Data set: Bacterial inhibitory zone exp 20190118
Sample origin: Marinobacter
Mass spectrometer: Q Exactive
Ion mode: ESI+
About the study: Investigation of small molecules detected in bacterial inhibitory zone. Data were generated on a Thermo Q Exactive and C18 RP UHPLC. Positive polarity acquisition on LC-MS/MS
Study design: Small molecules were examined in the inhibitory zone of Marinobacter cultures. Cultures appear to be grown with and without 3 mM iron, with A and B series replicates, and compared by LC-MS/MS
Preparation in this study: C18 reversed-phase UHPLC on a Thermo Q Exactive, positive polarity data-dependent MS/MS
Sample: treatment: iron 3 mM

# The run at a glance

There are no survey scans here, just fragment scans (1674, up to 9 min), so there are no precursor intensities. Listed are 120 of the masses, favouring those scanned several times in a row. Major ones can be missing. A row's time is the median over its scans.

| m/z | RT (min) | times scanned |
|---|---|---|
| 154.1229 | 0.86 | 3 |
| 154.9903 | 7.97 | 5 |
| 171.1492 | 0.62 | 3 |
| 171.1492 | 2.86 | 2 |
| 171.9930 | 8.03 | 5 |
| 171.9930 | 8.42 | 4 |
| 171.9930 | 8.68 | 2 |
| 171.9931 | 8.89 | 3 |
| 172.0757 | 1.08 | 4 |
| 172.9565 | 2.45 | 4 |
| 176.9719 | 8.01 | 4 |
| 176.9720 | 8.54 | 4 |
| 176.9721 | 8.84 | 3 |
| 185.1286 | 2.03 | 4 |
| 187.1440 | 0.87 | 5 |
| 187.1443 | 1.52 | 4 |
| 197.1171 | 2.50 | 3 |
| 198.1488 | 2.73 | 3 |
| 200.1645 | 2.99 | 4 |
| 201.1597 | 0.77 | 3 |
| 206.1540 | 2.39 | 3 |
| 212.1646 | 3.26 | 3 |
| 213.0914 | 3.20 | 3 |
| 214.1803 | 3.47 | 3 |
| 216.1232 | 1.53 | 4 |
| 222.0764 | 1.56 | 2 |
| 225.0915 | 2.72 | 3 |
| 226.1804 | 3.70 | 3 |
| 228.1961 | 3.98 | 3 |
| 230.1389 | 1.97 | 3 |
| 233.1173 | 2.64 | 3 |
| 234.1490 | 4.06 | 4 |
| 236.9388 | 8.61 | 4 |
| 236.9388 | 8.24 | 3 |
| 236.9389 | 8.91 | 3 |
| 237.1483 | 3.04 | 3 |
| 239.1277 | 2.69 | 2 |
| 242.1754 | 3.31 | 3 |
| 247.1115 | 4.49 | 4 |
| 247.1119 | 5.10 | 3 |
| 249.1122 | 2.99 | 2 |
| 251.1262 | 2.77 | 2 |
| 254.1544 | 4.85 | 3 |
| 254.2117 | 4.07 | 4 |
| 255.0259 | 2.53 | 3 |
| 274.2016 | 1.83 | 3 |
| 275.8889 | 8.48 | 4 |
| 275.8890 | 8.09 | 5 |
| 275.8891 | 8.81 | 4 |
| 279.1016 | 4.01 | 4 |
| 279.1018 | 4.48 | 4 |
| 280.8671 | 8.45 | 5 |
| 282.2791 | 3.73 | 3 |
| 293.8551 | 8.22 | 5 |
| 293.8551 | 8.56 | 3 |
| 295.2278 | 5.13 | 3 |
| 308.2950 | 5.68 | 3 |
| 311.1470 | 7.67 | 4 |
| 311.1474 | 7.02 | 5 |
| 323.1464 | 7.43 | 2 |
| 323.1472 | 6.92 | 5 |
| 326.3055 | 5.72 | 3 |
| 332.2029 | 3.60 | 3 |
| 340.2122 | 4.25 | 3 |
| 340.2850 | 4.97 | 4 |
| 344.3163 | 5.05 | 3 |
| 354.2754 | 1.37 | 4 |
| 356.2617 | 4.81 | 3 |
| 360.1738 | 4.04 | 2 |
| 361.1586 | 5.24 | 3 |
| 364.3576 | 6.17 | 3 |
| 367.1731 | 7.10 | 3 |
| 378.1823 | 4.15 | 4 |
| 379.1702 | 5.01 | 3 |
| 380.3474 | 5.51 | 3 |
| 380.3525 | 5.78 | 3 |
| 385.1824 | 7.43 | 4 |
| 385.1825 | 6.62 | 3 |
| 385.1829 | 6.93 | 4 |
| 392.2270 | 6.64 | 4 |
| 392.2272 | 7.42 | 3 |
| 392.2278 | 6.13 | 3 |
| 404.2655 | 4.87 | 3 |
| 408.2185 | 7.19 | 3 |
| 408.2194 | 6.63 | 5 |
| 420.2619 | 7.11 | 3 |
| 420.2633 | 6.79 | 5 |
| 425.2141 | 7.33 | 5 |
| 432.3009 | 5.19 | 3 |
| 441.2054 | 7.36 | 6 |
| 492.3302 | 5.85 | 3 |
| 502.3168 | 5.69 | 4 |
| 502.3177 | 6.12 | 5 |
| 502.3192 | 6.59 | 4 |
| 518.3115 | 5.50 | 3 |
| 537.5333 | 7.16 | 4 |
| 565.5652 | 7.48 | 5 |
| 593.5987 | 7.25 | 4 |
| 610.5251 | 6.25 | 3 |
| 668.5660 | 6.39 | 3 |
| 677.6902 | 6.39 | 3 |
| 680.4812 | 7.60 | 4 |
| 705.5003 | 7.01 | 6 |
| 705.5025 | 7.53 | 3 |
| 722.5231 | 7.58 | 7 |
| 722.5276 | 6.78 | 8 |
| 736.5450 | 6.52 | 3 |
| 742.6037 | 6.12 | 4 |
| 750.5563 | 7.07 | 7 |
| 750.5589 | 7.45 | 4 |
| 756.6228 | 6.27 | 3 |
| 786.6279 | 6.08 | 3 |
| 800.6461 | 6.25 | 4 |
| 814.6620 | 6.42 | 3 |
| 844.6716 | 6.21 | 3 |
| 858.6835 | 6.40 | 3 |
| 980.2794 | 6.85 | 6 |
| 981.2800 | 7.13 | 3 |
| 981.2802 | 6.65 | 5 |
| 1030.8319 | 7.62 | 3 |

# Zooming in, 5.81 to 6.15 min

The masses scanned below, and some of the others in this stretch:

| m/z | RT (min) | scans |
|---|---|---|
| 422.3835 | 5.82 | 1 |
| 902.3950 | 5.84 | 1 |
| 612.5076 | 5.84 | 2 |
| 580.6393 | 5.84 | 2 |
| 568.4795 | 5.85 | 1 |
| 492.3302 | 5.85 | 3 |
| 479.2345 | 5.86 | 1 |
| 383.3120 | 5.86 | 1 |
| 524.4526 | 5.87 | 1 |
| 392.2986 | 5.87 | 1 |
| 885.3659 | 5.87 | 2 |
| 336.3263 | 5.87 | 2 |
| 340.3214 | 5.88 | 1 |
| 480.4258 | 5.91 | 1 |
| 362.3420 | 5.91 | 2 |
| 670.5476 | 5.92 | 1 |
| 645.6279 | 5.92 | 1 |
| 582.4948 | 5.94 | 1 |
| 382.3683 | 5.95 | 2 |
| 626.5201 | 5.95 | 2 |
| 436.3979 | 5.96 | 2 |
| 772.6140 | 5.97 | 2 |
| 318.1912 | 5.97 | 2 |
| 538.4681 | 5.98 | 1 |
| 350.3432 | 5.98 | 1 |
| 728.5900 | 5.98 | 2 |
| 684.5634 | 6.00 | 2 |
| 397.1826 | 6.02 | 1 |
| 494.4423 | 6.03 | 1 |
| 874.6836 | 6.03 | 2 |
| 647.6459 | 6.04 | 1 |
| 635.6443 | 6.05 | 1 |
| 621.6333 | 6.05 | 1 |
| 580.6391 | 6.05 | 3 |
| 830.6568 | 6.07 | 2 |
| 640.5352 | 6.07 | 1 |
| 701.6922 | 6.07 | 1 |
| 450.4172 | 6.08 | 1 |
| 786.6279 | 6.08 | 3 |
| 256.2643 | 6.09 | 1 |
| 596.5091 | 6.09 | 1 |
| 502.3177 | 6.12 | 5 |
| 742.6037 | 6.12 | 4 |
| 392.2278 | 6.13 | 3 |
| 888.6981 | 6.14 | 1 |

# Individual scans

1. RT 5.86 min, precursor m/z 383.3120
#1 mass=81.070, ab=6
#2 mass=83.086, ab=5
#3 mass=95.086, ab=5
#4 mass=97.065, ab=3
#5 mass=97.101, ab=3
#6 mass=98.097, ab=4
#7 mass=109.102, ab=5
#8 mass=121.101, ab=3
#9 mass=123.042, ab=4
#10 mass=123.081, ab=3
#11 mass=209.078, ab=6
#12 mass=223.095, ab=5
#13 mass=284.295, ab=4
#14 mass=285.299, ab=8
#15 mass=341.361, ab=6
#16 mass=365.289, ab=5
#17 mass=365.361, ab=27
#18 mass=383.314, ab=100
By mass alone: 121.101 C9H13+, 109.102 C8H13+, 98.097 C6H12N+, 97.101 C7H13+, 97.065 C6H9O+, 95.086 C7H11+, 83.086 C6H11+, 81.070 C6H9+.

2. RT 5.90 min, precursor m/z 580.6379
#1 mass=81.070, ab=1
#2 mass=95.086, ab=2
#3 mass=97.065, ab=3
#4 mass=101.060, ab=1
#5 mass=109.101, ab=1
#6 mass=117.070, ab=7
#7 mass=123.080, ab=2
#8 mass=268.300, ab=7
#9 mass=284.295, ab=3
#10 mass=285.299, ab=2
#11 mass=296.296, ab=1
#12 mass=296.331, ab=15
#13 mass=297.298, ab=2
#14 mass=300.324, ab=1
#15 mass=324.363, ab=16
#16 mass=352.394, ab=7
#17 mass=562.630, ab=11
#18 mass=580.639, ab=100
C39H82NO+; most likely C39H81NO as [M+H]+. No structure assigned.
Peak assignments:
  81.070: C6H9+
  95.086: C7H11+
  109.101: C8H13+
  268.300: C18H38N+
  284.295: C18H38NO+
  296.331: C20H42N+
  324.363: C22H46N+
  352.394: C24H50N+
  562.630: C39H80N+ loss of H2O
  580.639: C39H82NO+ precursor

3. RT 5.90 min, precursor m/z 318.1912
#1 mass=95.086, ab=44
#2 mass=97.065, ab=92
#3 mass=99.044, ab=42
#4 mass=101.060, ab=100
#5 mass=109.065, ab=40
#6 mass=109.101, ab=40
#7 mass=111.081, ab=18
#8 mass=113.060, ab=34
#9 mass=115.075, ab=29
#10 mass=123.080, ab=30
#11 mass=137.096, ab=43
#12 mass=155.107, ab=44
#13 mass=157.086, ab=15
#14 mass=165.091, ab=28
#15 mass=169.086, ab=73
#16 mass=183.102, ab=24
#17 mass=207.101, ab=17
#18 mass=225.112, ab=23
C15H28NO6+; most likely C15H24O6 as [M+NH4]+. No structure assigned.
Peak assignments:
  95.086: C7H11+
  97.065: C6H9O+
  99.044: C5H7O2+
  101.060: C5H9O2+
  109.065: C7H9O+
  109.101: C8H13+
  111.081: C7H11O+
  113.060: C6H9O2+
  115.075: C6H11O2+
  137.096: C9H13O+
  155.107: C9H15O2+
  157.086: C8H13O3+
  165.091: C10H13O2+
  169.086: C9H13O3+
  183.102: C10H15O3+
  207.101: C12H15O3+
  225.112: C12H17O4+

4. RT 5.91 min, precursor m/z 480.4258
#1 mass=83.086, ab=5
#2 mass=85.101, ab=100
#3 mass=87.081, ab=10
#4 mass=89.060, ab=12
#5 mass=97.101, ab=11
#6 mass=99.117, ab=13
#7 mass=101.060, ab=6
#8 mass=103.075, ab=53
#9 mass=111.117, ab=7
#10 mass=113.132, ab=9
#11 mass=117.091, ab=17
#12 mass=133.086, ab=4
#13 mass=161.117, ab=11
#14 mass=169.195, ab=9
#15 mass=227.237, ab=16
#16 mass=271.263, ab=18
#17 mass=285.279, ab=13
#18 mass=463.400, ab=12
C26H58NO6+; most likely C26H54O6 as [M+NH4]+. No structure assigned. Class: Organooxygen compounds.
Peak assignments:
  83.086: C6H11+
  85.101: C6H13+
  87.081: C5H11O+
  97.101: C7H13+
  99.117: C7H15+
  101.060: C5H9O2+
  103.075: C5H11O2+
  111.117: C8H15+
  113.132: C8H17+
  117.091: C6H13O2+
  161.117: C8H17O3+
  169.195: C12H25+
  227.237: C15H31O+
  463.400: C26H55O6+ loss of NH3
Structure candidates for C26H54O6 [M+NH4]+, most likely first:
  CCCCCCCCCCCCOCCOCC(C)OCC(C)OCC(C)OCC(C)O (in silico) (0.10)
  something else (0.90)

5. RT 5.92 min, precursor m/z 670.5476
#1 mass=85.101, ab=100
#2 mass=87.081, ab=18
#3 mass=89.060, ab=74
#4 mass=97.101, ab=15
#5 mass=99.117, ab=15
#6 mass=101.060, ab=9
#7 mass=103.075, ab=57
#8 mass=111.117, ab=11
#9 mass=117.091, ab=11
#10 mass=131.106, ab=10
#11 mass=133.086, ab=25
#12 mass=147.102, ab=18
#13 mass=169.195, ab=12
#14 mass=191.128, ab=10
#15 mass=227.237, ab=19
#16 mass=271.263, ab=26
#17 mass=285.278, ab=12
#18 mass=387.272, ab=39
Tentatively CCCCCCCCCCCCOCC(C)OCC(C)OCC(C)OCC(C)OCC(C)OCCOCCOCCOCCO or a related isomer (C35H72O10, [M+NH4]+). Class: Organooxygen compounds.
Peak assignments:
  85.101: C6H13+
  87.081: C5H11O+
  97.101: C7H13+
  99.117: C7H15+
  101.060: C5H9O2+
  103.075: C5H11O2+
  111.117: C8H15+
  117.091: C6H13O2+
  131.106: C7H15O2+
  147.102: C7H15O3+
  169.195: C12H25+
  191.128: C9H19O4+
  227.237: C15H31O+
  271.263: C17H35O2+
  285.278: C18H37O2+

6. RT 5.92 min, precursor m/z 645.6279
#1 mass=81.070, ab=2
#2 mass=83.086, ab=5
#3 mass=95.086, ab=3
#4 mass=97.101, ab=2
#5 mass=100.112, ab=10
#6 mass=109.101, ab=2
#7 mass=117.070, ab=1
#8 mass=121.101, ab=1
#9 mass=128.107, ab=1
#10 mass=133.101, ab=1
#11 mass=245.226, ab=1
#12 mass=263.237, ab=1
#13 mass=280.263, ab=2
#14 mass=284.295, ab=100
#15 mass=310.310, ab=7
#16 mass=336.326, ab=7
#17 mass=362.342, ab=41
Best ion formula, uncertain: C42H81N2O2+.
Peak assignments:
  83.086: C6H11+
  100.112: C6H14N+
  284.295: C18H38NO+
  310.310: C20H40NO+
  336.326: C22H42NO+
  362.342: C24H44NO+

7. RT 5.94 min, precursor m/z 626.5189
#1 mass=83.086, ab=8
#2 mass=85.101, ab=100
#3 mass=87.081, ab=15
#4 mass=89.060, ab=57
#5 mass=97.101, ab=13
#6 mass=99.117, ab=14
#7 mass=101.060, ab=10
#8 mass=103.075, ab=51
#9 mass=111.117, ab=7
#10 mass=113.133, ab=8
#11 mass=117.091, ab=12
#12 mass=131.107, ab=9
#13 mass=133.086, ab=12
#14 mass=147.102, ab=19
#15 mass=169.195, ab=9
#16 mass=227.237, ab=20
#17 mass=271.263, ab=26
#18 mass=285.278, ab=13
Tentatively CCCCCCCCCCCCOCC(C)OCC(C)OCC(C)OCC(C)OCC(C)OCCOCCOCCO or a related isomer (C33H68O9, [M+NH4]+). Class: Organooxygen compounds.
Peak assignments:
  83.086: C6H11+
  85.101: C6H13+
  87.081: C5H11O+
  97.101: C7H13+
  99.117: C7H15+
  101.060: C5H9O2+
  103.075: C5H11O2+
  111.117: C8H15+
  113.133: C8H17+
  117.091: C6H13O2+
  131.107: C7H15O2+
  147.102: C7H15O3+
  169.195: C12H25+
  227.237: C15H31O+
  271.263: C17H35O2+
  285.278: C18H37O2+
Structure candidates for C33H68O9 [M+NH4]+, most likely first:
  CCCCCCCCCCCCOCC(C)OCC(C)OCC(C)OCC(C)OCC(C)OCCOCCOCCO (0.27)
  something else (0.73)

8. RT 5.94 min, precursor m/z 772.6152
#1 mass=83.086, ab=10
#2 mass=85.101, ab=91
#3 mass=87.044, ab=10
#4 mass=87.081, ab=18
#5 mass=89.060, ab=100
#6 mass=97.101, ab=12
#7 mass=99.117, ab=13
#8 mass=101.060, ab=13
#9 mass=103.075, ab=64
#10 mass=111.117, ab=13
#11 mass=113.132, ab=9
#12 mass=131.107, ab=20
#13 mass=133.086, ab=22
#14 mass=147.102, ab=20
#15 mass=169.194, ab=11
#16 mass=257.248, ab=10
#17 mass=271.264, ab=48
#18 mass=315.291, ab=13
Best ion formula, uncertain: C40H86NO12+.
Peak assignments:
  83.086: C6H11+
  85.101: C6H13+
  87.044: C4H7O2+
  87.081: C5H11O+
  89.060: C4H9O2+
  97.101: C7H13+
  99.117: C7H15+
  101.060: C5H9O2+
  103.075: C5H11O2+
  111.117: C8H15+
  113.132: C8H17+
  131.107: C7H15O2+
  133.086: C6H13O3+
  147.102: C7H15O3+
  169.194: C12H25+
  257.248: C16H33O2+
  271.264: C17H35O2+
  315.291: C19H39O3+
Structure candidates for C40H82O12 [M+NH4]+, most likely first:
  CCCCCCCCCCCCOCC(C)OCC(C)OCC(C)OCC(C)OCC(C)OCC(C)OCCOCCOCCOCCOCCO (0.22)
  something else (0.78)

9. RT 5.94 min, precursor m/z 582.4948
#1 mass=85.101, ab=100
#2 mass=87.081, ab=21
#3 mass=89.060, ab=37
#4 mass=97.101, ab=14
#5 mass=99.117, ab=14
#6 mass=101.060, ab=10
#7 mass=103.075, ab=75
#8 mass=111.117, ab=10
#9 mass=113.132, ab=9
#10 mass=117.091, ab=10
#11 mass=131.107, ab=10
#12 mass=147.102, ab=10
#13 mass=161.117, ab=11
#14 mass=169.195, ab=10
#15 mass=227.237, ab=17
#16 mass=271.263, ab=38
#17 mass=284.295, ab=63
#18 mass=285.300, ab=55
The ion is C31H68NO8+. Class: Organooxygen compounds.
Peak assignments:
  85.101: C6H13+
  87.081: C5H11O+
  97.101: C7H13+
  99.117: C7H15+
  101.060: C5H9O2+
  103.075: C5H11O2+
  111.117: C8H15+
  113.132: C8H17+
  117.091: C6H13O2+
  131.107: C7H15O2+
  147.102: C7H15O3+
  161.117: C8H17O3+
  169.195: C12H25+
  227.237: C15H31O+
  271.263: C17H35O2+
  284.295: C18H38NO+

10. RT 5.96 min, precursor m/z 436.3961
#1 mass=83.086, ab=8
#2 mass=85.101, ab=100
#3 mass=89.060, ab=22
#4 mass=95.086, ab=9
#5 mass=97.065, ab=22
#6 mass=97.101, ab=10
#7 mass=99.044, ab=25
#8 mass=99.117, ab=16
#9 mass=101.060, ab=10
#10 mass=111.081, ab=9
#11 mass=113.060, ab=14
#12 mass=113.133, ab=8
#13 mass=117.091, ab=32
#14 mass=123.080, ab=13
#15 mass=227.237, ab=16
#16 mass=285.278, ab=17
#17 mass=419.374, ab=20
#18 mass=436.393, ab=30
By mass alone: 113.133 C8H17+, 111.081 C7H11O+, 101.060 C5H9O2+, 99.117 C7H15+, 97.101 C7H13+, 95.086 C7H11+, 89.060 C4H9O2+, 85.101 C6H13+, 83.086 C6H11+.

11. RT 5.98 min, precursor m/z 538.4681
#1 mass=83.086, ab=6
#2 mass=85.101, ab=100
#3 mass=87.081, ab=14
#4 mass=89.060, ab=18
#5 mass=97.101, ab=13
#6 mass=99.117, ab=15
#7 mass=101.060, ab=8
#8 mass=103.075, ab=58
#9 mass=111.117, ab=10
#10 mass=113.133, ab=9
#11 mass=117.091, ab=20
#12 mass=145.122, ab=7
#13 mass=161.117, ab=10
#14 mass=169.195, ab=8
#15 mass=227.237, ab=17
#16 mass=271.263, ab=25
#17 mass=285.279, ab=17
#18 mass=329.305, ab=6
C29H64NO7+; most likely C29H60O7 as [M+NH4]+. No structure assigned. Class: Organooxygen compounds.
Peak assignments:
  83.086: C6H11+
  85.101: C6H13+
  87.081: C5H11O+
  97.101: C7H13+
  99.117: C7H15+
  101.060: C5H9O2+
  103.075: C5H11O2+
  111.117: C8H15+
  113.133: C8H17+
  117.091: C6H13O2+
  145.122: C8H17O2+
  161.117: C8H17O3+
  169.195: C12H25+
  227.237: C15H31O+
  271.263: C17H35O2+
  285.279: C18H37O2+

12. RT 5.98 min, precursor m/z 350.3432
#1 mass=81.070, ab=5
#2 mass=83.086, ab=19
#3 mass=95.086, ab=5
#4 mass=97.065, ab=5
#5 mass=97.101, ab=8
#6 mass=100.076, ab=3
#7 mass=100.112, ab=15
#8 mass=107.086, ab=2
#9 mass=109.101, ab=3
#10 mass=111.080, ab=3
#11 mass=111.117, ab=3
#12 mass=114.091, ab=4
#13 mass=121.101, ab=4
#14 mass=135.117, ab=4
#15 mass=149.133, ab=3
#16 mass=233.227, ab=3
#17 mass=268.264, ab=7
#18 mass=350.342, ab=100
Best ion formula, uncertain: C23H44NO+. This spectrum alone may not be enough to confirm it.
Peak assignments:
  81.070: C6H9+
  83.086: C6H11+
  95.086: C7H11+
  97.065: C6H9O+
  97.101: C7H13+
  100.076: C5H10NO+
  100.112: C6H14N+
  107.086: C8H11+
  109.101: C8H13+
  111.080: C7H11O+
  111.117: C8H15+
  114.091: C6H12NO+
  121.101: C9H13+
  135.117: C10H15+
  149.133: C11H17+
  233.227: C17H29+
  268.264: C17H34NO+ loss of C6H10
  350.342: C23H44NO+ precursor

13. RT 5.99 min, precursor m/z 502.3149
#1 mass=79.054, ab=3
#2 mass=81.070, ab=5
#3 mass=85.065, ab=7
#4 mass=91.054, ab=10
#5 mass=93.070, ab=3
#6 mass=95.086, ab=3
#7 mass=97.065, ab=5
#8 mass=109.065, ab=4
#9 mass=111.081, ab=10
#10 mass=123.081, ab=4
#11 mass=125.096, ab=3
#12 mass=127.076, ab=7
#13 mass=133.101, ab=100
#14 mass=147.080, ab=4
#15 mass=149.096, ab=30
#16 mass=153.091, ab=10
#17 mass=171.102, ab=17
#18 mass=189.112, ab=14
Level 3: C29H40O6 | [M+NH4]+ | CCCc1ccc(C2OC(C(O)CO)C3OC(c4ccc(CCC)cc4)OC(CCC)C3O2)cc1 or isomer. Belongs to Benzenoids > Benzene and substituted derivatives.
Peak assignments:
  79.054: C6H7+
  85.065: C5H9O+
  91.054: C7H7+
  109.065: C7H9O+
  133.101: C10H13+
  147.080: C10H11O+
  149.096: C10H13O+
  153.091: C9H13O2+
  171.102: C9H15O3+
  189.112: C9H17O4+

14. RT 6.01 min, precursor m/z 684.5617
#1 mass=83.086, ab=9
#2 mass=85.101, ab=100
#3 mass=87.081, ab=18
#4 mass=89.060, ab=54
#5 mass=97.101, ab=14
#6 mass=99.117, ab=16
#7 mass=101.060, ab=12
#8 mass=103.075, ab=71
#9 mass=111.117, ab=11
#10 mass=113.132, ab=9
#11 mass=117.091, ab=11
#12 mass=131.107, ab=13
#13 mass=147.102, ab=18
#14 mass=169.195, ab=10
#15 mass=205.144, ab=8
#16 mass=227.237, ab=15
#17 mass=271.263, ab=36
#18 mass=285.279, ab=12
C36H78NO10+; most likely C36H74O10 as [M+NH4]+. No structure assigned. Class: Organooxygen compounds.
Peak assignments:
  83.086: C6H11+
  85.101: C6H13+
  87.081: C5H11O+
  97.101: C7H13+
  99.117: C7H15+
  101.060: C5H9O2+
  103.075: C5H11O2+
  111.117: C8H15+
  113.132: C8H17+
  117.091: C6H13O2+
  131.107: C7H15O2+
  147.102: C7H15O3+
  169.195: C12H25+
  205.144: C10H21O4+
  227.237: C15H31O+
  271.263: C17H35O2+
  285.279: C18H37O2+
Structure candidates for C36H74O10 [M+NH4]+, most likely first:
  CCCCCCCCCCCCOCC(C)OCC(C)OCC(C)OCC(C)OCC(C)OCC(C)OCCOCCOCCO (0.27)
  something else (0.73)

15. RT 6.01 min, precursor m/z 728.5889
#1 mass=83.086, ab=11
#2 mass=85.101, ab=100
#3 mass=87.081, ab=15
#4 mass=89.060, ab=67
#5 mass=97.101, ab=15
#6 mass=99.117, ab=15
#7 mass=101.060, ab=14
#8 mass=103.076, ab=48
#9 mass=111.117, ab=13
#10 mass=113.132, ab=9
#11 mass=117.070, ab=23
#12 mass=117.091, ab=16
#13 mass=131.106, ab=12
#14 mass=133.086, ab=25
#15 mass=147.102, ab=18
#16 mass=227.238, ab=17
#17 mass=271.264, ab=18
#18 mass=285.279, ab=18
Tentatively CCCCCCCCCCCCOCC(C)OCC(C)OCC(C)OCC(C)OCC(C)OCC(C)OCCOCCOCCOCCO or a related isomer (C38H78O11, [M+NH4]+). Class: Organooxygen compounds.
Peak assignments:
  83.086: C6H11+
  85.101: C6H13+
  87.081: C5H11O+
  97.101: C7H13+
  99.117: C7H15+
  101.060: C5H9O2+
  103.076: C5H11O2+
  111.117: C8H15+
  113.132: C8H17+
  117.070: C9H9+
  117.091: C6H13O2+
  131.106: C7H15O2+
  147.102: C7H15O3+
  227.238: C15H31O+
  271.264: C17H35O2+
  285.279: C18H37O2+

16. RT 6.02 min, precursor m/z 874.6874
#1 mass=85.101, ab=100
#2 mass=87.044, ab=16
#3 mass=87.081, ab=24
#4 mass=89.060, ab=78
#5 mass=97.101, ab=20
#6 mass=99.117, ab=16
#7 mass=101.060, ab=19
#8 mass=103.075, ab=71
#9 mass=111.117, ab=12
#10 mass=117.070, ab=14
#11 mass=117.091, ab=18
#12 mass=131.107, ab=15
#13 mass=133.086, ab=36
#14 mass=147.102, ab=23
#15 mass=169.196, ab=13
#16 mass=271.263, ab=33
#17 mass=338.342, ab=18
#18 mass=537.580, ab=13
C45H96NO14+; most likely C45H92O14 as [M+NH4]+. No structure assigned. Class: Organooxygen compounds.
Peak assignments:
  85.101: C6H13+
  87.044: C4H7O2+
  87.081: C5H11O+
  89.060: C4H9O2+
  97.101: C7H13+
  99.117: C7H15+
  101.060: C5H9O2+
  103.075: C5H11O2+
  111.117: C8H15+
  117.070: C9H9+
  117.091: C6H13O2+
  131.107: C7H15O2+
  133.086: C6H13O3+
  147.102: C7H15O3+
  169.196: C12H25+
  271.263: C17H35O2+
  338.342: C22H44NO+

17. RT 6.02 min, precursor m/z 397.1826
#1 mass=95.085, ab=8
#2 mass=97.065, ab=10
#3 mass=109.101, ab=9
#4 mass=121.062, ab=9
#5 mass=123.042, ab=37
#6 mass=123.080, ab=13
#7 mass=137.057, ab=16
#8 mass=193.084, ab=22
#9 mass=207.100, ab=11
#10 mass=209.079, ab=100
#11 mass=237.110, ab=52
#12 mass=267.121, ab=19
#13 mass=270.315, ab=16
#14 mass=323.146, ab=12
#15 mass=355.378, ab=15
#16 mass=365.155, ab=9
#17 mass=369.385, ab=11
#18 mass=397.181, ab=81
C18H30NaO8+; most likely C18H30O8 as [M+Na]+. No structure assigned.
Peak assignments:
  95.085: C7H11+
  97.065: C6H9O+
  109.101: C8H13+
  121.062: C6H10NaO+
  123.042: C5H8NaO2+
  137.057: C6H10NaO2+
  193.084: C9H14NaO3+
  207.100: C10H16NaO3+
  209.079: C9H14NaO4+
  237.110: C11H18NaO4+
  267.121: C12H20NaO5+
  323.146: C15H24NaO6+ loss of C3H6O2
  397.181: C18H30NaO8+ precursor

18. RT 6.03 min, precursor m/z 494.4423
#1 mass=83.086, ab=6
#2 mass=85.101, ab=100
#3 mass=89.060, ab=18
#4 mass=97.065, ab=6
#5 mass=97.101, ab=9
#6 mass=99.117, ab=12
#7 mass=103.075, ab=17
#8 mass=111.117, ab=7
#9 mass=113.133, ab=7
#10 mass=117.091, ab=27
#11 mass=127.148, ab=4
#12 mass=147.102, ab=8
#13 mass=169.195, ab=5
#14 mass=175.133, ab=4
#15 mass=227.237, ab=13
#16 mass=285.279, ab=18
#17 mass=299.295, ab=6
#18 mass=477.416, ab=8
C27H60NO6+; most likely C27H56O6 as [M+NH4]+. No structure assigned. Class: Organooxygen compounds.
Peak assignments:
  83.086: C6H11+
  85.101: C6H13+
  97.065: C6H9O+
  97.101: C7H13+
  99.117: C7H15+
  103.075: C5H11O2+
  111.117: C8H15+
  113.133: C8H17+
  117.091: C6H13O2+
  147.102: C7H15O3+
  169.195: C12H25+
  175.133: C9H19O3+
  227.237: C15H31O+
  477.416: C27H57O6+ loss of NH3
Structure candidates for C27H56O6 [M+NH4]+, most likely first:
  CCCCCCCCCCCCOCC(C)OCC(C)OCC(C)OCC(C)OCC(C)O (in silico) (0.20)
  CCCCCCCCCCCCOC(C)COC(C)COC(C)COC(C)COC(C)CO (0.07)
  something else (0.73)

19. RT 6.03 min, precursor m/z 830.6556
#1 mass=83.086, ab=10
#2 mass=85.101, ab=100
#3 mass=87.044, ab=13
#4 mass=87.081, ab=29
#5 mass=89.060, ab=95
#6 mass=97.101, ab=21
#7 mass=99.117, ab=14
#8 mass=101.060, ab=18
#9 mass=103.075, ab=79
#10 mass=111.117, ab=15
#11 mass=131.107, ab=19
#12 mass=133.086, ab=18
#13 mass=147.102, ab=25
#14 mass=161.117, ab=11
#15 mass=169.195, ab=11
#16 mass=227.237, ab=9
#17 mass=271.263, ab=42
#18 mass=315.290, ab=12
C43H92NO13+; most likely C43H88O13 as [M+NH4]+. No structure assigned. Class: Organooxygen compounds.
Peak assignments:
  83.086: C6H11+
  85.101: C6H13+
  87.044: C4H7O2+
  87.081: C5H11O+
  89.060: C4H9O2+
  97.101: C7H13+
  99.117: C7H15+
  101.060: C5H9O2+
  103.075: C5H11O2+
  111.117: C8H15+
  131.107: C7H15O2+
  133.086: C6H13O3+
  147.102: C7H15O3+
  161.117: C8H17O3+
  169.195: C12H25+
  227.237: C15H31O+
  271.263: C17H35O2+
  315.290: C19H39O3+

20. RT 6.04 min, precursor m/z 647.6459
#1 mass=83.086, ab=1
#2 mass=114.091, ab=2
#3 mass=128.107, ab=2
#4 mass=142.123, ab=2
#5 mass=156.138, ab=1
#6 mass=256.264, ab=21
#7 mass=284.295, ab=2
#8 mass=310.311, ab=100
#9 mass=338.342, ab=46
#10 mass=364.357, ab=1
Best ion formula, uncertain: C42H83N2O2+.
Peak assignments:
  256.264: C16H34NO+
  310.311: C20H40NO+
  338.342: C22H44NO+

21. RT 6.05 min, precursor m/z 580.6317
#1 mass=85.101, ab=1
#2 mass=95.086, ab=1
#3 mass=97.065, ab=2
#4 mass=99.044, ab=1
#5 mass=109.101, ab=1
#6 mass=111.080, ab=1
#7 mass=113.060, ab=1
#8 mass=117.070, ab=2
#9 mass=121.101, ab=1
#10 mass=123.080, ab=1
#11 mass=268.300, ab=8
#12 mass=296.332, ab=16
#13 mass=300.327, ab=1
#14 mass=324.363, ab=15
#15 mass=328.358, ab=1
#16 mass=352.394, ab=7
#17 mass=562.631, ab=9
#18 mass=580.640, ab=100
By mass alone: 121.101 C9H13+, 117.070 C9H9+, 113.060 C6H9O2+, 109.101 C8H13+, 95.086 C7H11+, 85.101 C6H13+.

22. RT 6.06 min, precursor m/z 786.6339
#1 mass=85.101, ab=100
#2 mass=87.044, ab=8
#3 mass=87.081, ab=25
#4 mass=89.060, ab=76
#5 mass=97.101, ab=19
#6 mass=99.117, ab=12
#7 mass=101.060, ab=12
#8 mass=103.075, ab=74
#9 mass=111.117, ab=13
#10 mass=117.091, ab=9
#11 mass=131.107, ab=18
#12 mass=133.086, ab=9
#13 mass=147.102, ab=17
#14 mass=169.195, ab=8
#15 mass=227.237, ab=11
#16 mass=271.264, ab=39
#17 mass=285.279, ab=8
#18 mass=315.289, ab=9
C41H88NO12+; most likely C41H84O12 as [M+NH4]+. No structure assigned. Class: Organooxygen compounds.
Peak assignments:
  85.101: C6H13+
  87.044: C4H7O2+
  87.081: C5H11O+
  97.101: C7H13+
  99.117: C7H15+
  101.060: C5H9O2+
  103.075: C5H11O2+
  111.117: C8H15+
  117.091: C6H13O2+
  131.107: C7H15O2+
  147.102: C7H15O3+
  169.195: C12H25+
  227.237: C15H31O+
  271.264: C17H35O2+
  285.279: C18H37O2+
  315.289: C19H39O3+

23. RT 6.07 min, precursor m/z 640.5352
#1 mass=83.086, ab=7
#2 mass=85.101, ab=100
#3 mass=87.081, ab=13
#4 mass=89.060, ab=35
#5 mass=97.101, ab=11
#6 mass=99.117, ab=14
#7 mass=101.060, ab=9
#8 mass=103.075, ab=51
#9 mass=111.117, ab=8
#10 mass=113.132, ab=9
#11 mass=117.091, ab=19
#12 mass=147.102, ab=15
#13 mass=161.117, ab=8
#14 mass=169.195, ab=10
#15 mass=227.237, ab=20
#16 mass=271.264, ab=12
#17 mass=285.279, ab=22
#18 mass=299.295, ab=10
Tentatively CCCCCCCCCCCCOCC(C)OCC(C)OCC(C)OCC(C)OCC(C)OCC(C)OCCOCCO or a related isomer (C34H70O9, [M+NH4]+). Class: Organooxygen compounds.
Peak assignments:
  83.086: C6H11+
  85.101: C6H13+
  87.081: C5H11O+
  97.101: C7H13+
  99.117: C7H15+
  101.060: C5H9O2+
  103.075: C5H11O2+
  111.117: C8H15+
  113.132: C8H17+
  117.091: C6H13O2+
  147.102: C7H15O3+
  161.117: C8H17O3+
  169.195: C12H25+
  227.237: C15H31O+
  271.264: C17H35O2+
  285.279: C18H37O2+
  299.295: C19H39O2+

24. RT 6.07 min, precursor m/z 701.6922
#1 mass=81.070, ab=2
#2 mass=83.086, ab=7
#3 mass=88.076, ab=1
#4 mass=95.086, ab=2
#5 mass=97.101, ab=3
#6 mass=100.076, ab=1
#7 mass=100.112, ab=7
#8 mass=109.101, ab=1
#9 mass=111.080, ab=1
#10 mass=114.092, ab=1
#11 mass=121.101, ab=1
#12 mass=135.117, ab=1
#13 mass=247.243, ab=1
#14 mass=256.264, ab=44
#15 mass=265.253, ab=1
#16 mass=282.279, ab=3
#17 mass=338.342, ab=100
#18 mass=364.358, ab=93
Candidate ion formulas, none certain: C46H89N2O2+, score 0.54. Assuming C46H89N2O2+: assigned product ions: 364.358 C24H46NO+, 338.342 C22H44NO+, 256.264 C16H34NO+, 100.112 C6H14N+, 83.086 C6H11+.

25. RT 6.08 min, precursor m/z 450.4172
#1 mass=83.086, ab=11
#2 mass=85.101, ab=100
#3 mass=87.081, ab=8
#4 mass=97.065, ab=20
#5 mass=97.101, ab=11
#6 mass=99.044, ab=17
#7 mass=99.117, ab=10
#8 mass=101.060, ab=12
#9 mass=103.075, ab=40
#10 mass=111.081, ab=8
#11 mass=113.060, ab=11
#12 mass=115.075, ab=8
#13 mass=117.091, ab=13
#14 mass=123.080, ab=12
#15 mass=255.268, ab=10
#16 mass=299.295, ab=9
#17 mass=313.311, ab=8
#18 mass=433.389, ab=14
Neutral losses: NH3 to 433.389. By mass alone: 111.081 C7H11O+, 103.075 C5H11O2+, 101.060 C5H9O2+, 99.117 C7H15+, 97.101 C7H13+, 97.065 C6H9O+, 87.081 C5H11O+, 85.101 C6H13+, 83.086 C6H11+.

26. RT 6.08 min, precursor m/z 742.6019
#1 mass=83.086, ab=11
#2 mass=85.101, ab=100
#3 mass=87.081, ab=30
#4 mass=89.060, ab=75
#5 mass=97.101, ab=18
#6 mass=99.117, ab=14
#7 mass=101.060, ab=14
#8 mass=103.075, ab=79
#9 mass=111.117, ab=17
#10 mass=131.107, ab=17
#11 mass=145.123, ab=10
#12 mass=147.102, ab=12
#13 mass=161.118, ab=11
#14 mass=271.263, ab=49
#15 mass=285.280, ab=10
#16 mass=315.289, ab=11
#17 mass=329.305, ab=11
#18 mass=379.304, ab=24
Tentatively CCCCCCCCCCCCCCCCOCC(C)OCC(C)OCC(C)OCCOCCOCCOCCOCCOCCOCCO or a related isomer (C39H80O11, [M+NH4]+). Class: Organooxygen compounds.
Peak assignments:
  83.086: C6H11+
  85.101: C6H13+
  87.081: C5H11O+
  97.101: C7H13+
  99.117: C7H15+
  101.060: C5H9O2+
  103.075: C5H11O2+
  111.117: C8H15+
  131.107: C7H15O2+
  145.123: C8H17O2+
  147.102: C7H15O3+
  161.118: C8H17O3+
  271.263: C17H35O2+
  285.280: C18H37O2+
  315.289: C19H39O3+
  329.305: C20H41O3+
  379.304: C20H43O6+

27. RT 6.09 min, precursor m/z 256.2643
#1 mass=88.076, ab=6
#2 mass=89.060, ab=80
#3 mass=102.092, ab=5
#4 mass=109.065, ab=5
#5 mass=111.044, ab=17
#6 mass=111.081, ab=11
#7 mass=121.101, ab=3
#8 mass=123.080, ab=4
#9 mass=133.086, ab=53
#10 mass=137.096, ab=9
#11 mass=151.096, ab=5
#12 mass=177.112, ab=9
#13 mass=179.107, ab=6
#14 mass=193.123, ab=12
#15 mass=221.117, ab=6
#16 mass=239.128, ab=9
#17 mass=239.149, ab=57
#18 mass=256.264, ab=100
By mass alone: 102.092 C5H12NO+, 88.076 C4H10NO+.

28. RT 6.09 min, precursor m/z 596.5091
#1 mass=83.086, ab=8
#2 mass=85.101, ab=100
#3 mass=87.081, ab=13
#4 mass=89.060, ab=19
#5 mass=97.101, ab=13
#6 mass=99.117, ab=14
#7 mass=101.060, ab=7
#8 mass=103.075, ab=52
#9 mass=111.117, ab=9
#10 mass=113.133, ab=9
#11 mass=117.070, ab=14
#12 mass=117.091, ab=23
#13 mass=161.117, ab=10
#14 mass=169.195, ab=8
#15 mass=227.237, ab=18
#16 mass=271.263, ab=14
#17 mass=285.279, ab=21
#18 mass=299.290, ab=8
C32H70NO8+; most likely C32H66O8 as [M+NH4]+. No structure assigned. Class: Organooxygen compounds.
Peak assignments:
  83.086: C6H11+
  85.101: C6H13+
  87.081: C5H11O+
  97.101: C7H13+
  99.117: C7H15+
  101.060: C5H9O2+
  103.075: C5H11O2+
  111.117: C8H15+
  113.133: C8H17+
  117.070: C9H9+
  117.091: C6H13O2+
  161.117: C8H17O3+
  169.195: C12H25+
  227.237: C15H31O+
  271.263: C17H35O2+
  285.279: C18H37O2+

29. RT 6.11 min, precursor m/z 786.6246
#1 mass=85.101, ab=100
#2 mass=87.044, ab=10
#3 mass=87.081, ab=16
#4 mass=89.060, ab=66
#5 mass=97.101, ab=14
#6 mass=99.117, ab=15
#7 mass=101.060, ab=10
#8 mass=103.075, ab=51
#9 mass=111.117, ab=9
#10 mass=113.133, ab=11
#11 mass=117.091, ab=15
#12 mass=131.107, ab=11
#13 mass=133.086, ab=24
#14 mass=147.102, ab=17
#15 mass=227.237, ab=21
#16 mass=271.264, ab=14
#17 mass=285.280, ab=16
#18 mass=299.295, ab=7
C41H88NO12+; most likely C41H84O12 as [M+NH4]+. No structure assigned. Class: Organooxygen compounds.
Peak assignments:
  85.101: C6H13+
  87.044: C4H7O2+
  87.081: C5H11O+
  97.101: C7H13+
  99.117: C7H15+
  101.060: C5H9O2+
  103.075: C5H11O2+
  111.117: C8H15+
  113.133: C8H17+
  117.091: C6H13O2+
  131.107: C7H15O2+
  147.102: C7H15O3+
  227.237: C15H31O+
  271.264: C17H35O2+
  285.280: C18H37O2+
  299.295: C19H39O2+

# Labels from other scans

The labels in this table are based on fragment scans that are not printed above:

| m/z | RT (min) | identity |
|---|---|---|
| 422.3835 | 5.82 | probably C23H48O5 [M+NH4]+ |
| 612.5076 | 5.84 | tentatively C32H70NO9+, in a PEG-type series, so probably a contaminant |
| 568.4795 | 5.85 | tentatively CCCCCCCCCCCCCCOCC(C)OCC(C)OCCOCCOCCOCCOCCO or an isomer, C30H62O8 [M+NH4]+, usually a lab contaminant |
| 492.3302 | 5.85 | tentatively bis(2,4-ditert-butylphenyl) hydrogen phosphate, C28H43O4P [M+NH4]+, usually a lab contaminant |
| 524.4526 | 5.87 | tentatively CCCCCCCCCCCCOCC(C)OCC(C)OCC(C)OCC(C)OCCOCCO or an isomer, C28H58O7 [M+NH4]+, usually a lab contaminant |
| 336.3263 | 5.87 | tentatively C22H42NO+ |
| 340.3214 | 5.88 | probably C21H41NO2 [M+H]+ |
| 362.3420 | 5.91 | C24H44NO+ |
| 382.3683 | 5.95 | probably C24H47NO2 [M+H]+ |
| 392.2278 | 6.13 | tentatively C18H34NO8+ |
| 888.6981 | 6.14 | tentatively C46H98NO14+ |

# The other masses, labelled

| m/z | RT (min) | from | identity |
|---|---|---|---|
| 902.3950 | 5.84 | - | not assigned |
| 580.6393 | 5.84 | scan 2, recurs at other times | probably C39H81NO [M+H]+ (perhaps background, or a peak's tail) |
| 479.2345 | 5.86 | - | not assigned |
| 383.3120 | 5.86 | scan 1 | not assigned |
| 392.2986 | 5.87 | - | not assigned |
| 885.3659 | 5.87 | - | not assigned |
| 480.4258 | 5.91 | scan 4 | probably C26H54O6 [M+NH4]+, in a PEG-type series, so probably a contaminant |
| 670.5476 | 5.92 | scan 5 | tentatively CCCCCCCCCCCCOCC(C)OCC(C)OCC(C)OCC(C)OCC(C)OCCOCCOCCOCCO or an isomer, C35H72O10 [M+NH4]+, usually a lab contaminant |
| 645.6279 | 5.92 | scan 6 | tentatively C42H81N2O2+ |
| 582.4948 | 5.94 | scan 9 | C31H68NO8+, in a PEG-type series, so probably a contaminant |
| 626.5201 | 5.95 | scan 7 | tentatively CCCCCCCCCCCCOCC(C)OCC(C)OCC(C)OCC(C)OCC(C)OCCOCCOCCO or an isomer, C33H68O9 [M+NH4]+, usually a lab contaminant |
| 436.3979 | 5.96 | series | probably an ethoxylated polymer, one of a series 44.026 Da apart in neutral mass |
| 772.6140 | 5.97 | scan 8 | tentatively C40H86NO12+ |
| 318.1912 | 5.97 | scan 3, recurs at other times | probably C15H24O6 [M+NH4]+ (perhaps background, or a peak's tail) |
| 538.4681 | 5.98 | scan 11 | probably C29H60O7 [M+NH4]+, in a PEG-type series, so probably a contaminant |
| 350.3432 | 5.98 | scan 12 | tentatively C23H44NO+ |
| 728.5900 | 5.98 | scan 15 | tentatively CCCCCCCCCCCCOCC(C)OCC(C)OCC(C)OCC(C)OCC(C)OCC(C)OCCOCCOCCOCCO or an isomer, C38H78O11 [M+NH4]+, usually a lab contaminant |
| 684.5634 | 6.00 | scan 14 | probably C36H74O10 [M+NH4]+ |
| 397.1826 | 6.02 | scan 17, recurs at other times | probably C18H30O8 [M+Na]+ (perhaps background, or a peak's tail) |
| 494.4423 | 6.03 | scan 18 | probably C27H56O6 [M+NH4]+, in a PEG-type series, so probably a contaminant |
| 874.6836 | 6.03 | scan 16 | probably C45H92O14 [M+NH4]+, in a PEG-type series, so probably a contaminant |
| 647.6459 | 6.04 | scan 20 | tentatively C42H83N2O2+ |
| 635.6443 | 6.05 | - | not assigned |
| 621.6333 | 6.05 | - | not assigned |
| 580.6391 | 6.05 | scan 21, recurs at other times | not assigned (perhaps background, or a peak's tail) |
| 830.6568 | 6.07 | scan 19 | probably C43H88O13 [M+NH4]+, in a PEG-type series, so probably a contaminant |
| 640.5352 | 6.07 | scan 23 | tentatively CCCCCCCCCCCCOCC(C)OCC(C)OCC(C)OCC(C)OCC(C)OCC(C)OCCOCCO or an isomer, C34H70O9 [M+NH4]+, usually a lab contaminant |
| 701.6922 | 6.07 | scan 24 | not assigned |
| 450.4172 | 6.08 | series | probably an ethoxylated polymer, one of a series 44.026 Da apart in neutral mass |
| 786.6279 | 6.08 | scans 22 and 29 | probably C41H84O12 [M+NH4]+, in a PEG-type series, so probably a contaminant |
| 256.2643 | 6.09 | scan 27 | not assigned |
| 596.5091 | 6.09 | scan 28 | probably C32H66O8 [M+NH4]+ |
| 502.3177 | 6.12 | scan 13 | tentatively CCCc1ccc(C2OC(C(O)CO)C3OC(c4ccc(CCC)cc4)OC(CCC)C3O2)cc1 or an isomer, C29H40O6 [M+NH4]+ |
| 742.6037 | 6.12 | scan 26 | tentatively CCCCCCCCCCCCCCCCOCC(C)OCC(C)OCC(C)OCCOCCOCCOCCOCCOCCOCCO or an isomer, C39H80O11 [M+NH4]+, usually a lab contaminant |